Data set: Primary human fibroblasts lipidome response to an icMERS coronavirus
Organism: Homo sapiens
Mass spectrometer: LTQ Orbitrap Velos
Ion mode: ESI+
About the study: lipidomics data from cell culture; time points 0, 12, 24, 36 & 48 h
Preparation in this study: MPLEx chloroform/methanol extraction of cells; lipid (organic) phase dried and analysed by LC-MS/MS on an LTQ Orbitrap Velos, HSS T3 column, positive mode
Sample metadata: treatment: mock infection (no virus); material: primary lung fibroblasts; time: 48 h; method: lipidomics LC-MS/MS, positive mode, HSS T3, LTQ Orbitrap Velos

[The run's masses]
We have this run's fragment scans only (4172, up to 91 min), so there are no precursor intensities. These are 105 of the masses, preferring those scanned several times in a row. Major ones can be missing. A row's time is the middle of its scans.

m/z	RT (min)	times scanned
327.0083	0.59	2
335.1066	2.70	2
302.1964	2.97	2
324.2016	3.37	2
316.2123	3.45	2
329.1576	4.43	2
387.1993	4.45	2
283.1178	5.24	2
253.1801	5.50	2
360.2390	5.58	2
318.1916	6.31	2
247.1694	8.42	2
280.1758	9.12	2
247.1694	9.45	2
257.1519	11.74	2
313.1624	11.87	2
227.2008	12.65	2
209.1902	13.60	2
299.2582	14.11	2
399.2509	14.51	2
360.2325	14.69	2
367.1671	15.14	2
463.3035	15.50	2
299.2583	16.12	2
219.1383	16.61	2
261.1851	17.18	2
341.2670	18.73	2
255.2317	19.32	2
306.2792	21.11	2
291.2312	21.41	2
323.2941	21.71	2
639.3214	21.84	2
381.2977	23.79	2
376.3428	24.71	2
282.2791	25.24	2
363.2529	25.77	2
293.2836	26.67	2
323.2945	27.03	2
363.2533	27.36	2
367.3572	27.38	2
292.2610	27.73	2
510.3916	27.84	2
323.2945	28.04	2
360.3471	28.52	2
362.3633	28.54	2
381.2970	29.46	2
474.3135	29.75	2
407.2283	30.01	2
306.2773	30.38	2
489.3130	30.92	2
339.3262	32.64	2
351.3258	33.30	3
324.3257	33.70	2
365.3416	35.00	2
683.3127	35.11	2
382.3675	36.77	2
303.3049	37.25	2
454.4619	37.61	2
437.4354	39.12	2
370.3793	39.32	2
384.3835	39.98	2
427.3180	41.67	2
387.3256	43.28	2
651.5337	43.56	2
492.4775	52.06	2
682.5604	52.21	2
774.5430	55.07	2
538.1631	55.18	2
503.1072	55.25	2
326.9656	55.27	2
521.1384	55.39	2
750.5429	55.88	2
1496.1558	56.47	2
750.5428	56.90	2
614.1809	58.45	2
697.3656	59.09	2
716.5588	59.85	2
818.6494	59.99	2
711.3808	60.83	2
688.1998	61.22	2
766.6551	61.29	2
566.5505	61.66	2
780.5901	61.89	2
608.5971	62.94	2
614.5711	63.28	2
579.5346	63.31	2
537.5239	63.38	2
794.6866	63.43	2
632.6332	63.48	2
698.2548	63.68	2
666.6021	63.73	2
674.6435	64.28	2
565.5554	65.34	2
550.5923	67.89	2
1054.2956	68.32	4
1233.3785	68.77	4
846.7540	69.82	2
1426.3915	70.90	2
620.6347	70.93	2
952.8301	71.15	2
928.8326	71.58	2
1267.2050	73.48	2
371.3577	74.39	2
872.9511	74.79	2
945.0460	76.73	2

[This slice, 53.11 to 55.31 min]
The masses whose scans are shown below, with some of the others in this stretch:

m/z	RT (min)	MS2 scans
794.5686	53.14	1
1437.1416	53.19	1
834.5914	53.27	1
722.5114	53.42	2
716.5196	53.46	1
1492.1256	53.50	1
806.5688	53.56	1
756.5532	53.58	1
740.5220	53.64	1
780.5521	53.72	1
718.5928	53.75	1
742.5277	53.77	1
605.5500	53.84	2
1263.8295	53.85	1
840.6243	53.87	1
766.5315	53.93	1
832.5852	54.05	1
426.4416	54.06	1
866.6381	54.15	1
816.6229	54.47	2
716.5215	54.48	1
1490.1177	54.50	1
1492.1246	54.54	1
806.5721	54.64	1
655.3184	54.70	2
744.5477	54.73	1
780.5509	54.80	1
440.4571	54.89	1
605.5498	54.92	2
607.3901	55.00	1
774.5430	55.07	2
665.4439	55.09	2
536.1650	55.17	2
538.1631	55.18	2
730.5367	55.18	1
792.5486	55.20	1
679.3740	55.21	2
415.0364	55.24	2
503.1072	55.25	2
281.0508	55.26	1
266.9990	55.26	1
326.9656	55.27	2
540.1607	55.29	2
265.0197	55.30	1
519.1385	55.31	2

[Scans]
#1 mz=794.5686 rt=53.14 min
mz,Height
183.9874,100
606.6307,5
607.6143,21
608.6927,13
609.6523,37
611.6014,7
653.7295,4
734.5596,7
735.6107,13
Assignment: Tentative composition C45H81NO8P+.

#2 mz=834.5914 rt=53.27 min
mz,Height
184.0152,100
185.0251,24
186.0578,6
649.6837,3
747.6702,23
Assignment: Tentatively the lipid PC 40:7 (C48H82NO8P, [M+H]+). What was isolated is the M+2 isotope of that ion.

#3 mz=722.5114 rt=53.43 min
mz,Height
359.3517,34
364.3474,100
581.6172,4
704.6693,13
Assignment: The ion is C41H73NO7P+. A better scan would help confirm this. Some main peaks are unassigned, so the spectrum may be mixed.

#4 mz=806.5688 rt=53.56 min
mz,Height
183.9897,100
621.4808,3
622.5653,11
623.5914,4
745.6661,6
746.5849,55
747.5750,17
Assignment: Tentative composition C46H81NO8P+. Some main peaks are unassigned, so the spectrum may be mixed.

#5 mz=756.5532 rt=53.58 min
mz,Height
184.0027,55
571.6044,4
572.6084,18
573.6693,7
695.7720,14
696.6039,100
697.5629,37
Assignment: Tentative composition C42H79NO8P+. A better scan would help confirm this. Some main peaks are unassigned, so the spectrum may be mixed.

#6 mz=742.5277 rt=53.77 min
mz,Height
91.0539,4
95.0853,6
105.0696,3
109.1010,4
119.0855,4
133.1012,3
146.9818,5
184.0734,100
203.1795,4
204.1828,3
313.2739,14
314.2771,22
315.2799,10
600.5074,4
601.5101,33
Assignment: Mass differences fit C2H8NO4P to 601.5101. Small ions: 95.0853 C7H11+. No formula scored well. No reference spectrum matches.

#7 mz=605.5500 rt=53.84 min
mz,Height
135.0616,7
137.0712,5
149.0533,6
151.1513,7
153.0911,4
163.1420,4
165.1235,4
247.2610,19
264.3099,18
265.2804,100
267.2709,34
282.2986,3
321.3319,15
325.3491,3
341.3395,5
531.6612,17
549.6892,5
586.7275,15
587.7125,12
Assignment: The ion is C39H73O4+. A better scan would help confirm this. Some main peaks are unassigned, so the spectrum may be mixed.

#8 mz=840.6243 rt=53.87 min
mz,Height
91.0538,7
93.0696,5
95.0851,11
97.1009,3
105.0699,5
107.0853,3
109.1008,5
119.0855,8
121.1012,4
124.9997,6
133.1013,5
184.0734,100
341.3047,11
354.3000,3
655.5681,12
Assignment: Small ions: 119.0855 C9H11+, 109.1008 C8H13+, 105.0699 C8H9+, 95.0851 C7H11+, 91.0538 C7H7+. No formula scored well. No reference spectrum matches.

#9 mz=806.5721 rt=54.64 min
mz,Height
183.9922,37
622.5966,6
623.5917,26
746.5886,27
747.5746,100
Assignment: Tentative composition C46H81NO8P+.

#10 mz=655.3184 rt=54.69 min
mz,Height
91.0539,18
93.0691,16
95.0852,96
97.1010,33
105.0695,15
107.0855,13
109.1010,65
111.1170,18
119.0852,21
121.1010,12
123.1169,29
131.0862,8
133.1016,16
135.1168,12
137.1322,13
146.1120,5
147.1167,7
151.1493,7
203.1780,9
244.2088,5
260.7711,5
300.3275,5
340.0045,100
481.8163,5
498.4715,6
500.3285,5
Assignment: Small ions: 147.1167 C11H15+, 137.1322 C10H17+, 135.1168 C10H15+, 133.1016 C10H13+, 131.0862 C10H11+, 123.1169 C9H15+, 121.1010 C9H13+, 119.0852 C9H11+, 111.1170 C8H15+, 109.1010 C8H13+, 107.0855 C8H11+, 105.0695 C8H9+, 97.1010 C7H13+, 95.0852 C7H11+, 93.0691 C7H9+, 91.0539 C7H7+. No formula scored well. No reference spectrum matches.

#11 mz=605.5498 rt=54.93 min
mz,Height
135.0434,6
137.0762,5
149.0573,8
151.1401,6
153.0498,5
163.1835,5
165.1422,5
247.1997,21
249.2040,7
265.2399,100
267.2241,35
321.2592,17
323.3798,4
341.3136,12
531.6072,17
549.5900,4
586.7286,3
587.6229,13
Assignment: The ion is C39H73O4+. A better scan would help confirm this. Some main peaks are unassigned, so the spectrum may be mixed.

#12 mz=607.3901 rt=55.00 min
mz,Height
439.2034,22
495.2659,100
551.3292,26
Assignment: Ion C38H56O4P+, likely [M+H]+ of C38H55O4P; structure open. Likely class: Organic phosphoric acids and derivatives.
Chance of each structure for C38H55O4P [M+H]+: CC(C)(C)c1ccc(OP(=O)(Oc2ccc(C(C)(C)C)cc2C(C)(C)C)Oc2ccc(C(C)(C)C)cc2C(C)(C)C)cc1 (in silico), p=0.16; (2-tert-butylphenyl) bis(2,4-ditert-butylphenyl) phosphate, CC(C)(C)c1ccc(OP(=O)(Oc2ccccc2C(C)(C)C)Oc2ccc(C(C)(C)C)cc2C(C)(C)C)c(C(C)(C)C)c1, p=0.04; other, p=0.80
Peaks: m/z 439.2034 C26H32O4P+; m/z 495.2659 C30H40O4P+; m/z 551.3292 C34H48O4P+ loss of C4H8

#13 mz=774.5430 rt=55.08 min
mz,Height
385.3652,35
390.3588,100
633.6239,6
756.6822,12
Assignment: Probably PE 40:6, C45H78NO8P, as [M+H-H2O]+. A better scan would help confirm this.
Peaks: m/z 390.3588 C22H48NO4+

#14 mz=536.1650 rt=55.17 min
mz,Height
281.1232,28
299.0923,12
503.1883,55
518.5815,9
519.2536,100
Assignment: Likely siloxane background ion. A better scan would help confirm this.

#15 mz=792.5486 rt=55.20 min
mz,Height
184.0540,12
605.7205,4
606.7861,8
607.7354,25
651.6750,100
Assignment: Tentative composition C45H79NO8P+. A better scan would help confirm this. Some main peaks are unassigned, so the spectrum may be mixed.

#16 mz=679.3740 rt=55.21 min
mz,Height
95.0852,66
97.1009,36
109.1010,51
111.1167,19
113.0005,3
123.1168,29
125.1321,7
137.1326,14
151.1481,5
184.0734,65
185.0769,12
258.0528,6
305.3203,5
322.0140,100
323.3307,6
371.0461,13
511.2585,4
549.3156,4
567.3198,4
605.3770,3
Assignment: Small ions: 151.1481 C11H19+, 137.1326 C10H17+, 125.1321 C9H17+, 123.1168 C9H15+, 111.1167 C8H15+, 109.1010 C8H13+, 97.1009 C7H13+, 95.0852 C7H11+. No formula scored well. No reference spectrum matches.

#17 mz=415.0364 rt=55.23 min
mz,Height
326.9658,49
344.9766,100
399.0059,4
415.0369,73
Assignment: Likely inorganic or metal-containing ion.

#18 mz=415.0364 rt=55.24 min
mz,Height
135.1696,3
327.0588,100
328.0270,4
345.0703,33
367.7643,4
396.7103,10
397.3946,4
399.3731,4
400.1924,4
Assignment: Likely inorganic or metal-containing ion. A better scan would help confirm this.

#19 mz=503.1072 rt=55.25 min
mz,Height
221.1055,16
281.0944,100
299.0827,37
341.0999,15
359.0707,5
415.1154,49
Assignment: Likely siloxane background ion. A better scan would help confirm this.

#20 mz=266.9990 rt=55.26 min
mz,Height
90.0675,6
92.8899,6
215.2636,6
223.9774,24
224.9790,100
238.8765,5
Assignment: Likely inorganic or metal-containing ion.

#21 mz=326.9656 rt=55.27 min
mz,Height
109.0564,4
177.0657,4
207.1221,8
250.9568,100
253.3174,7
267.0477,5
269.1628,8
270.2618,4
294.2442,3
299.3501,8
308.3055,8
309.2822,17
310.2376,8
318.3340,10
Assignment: Likely inorganic or metal-containing ion. A better scan would help confirm this.

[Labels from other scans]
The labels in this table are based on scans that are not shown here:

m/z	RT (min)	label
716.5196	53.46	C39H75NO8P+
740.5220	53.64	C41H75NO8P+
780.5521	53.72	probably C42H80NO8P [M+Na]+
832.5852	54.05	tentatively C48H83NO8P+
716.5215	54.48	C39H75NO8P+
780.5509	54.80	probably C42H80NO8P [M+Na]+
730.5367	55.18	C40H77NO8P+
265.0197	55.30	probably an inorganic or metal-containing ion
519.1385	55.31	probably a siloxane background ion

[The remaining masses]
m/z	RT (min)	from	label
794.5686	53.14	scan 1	tentatively C45H81NO8P+
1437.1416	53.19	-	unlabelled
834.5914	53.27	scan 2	perhaps an isotope peak of C48H83NO8P+
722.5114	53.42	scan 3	probably C41H73NO7P+ (the spectrum may be mixed)
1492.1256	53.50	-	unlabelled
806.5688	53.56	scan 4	tentatively C46H81NO8P+ (the spectrum may be mixed)
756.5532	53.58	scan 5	tentatively C42H79NO8P+ (the spectrum may be mixed)
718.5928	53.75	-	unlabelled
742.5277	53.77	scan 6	unlabelled
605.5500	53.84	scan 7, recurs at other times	probably C39H73O4+ (the spectrum may be mixed) (perhaps background, or a peak's tail)
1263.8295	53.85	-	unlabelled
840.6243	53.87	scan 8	unlabelled
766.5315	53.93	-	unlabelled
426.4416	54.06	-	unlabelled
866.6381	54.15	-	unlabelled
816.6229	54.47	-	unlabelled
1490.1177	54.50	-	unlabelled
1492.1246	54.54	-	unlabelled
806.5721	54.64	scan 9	tentatively C46H81NO8P+
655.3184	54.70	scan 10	unlabelled
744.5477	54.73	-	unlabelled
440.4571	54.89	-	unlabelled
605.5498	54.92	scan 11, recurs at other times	probably C39H73O4+ (the spectrum may be mixed) (perhaps background, or a peak's tail)
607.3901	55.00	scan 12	probably C38H55O4P [M+H]+
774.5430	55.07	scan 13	likely PE 40:6, C45H78NO8P [M+H-H2O]+
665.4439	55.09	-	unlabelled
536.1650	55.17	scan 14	probably a siloxane background ion
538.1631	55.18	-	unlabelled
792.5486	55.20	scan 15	tentatively C45H79NO8P+ (the spectrum may be mixed)
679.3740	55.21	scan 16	unlabelled
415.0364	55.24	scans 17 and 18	probably an inorganic or metal-containing ion
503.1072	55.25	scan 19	probably a siloxane background ion
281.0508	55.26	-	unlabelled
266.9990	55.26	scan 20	probably an inorganic or metal-containing ion
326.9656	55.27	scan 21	probably an inorganic or metal-containing ion
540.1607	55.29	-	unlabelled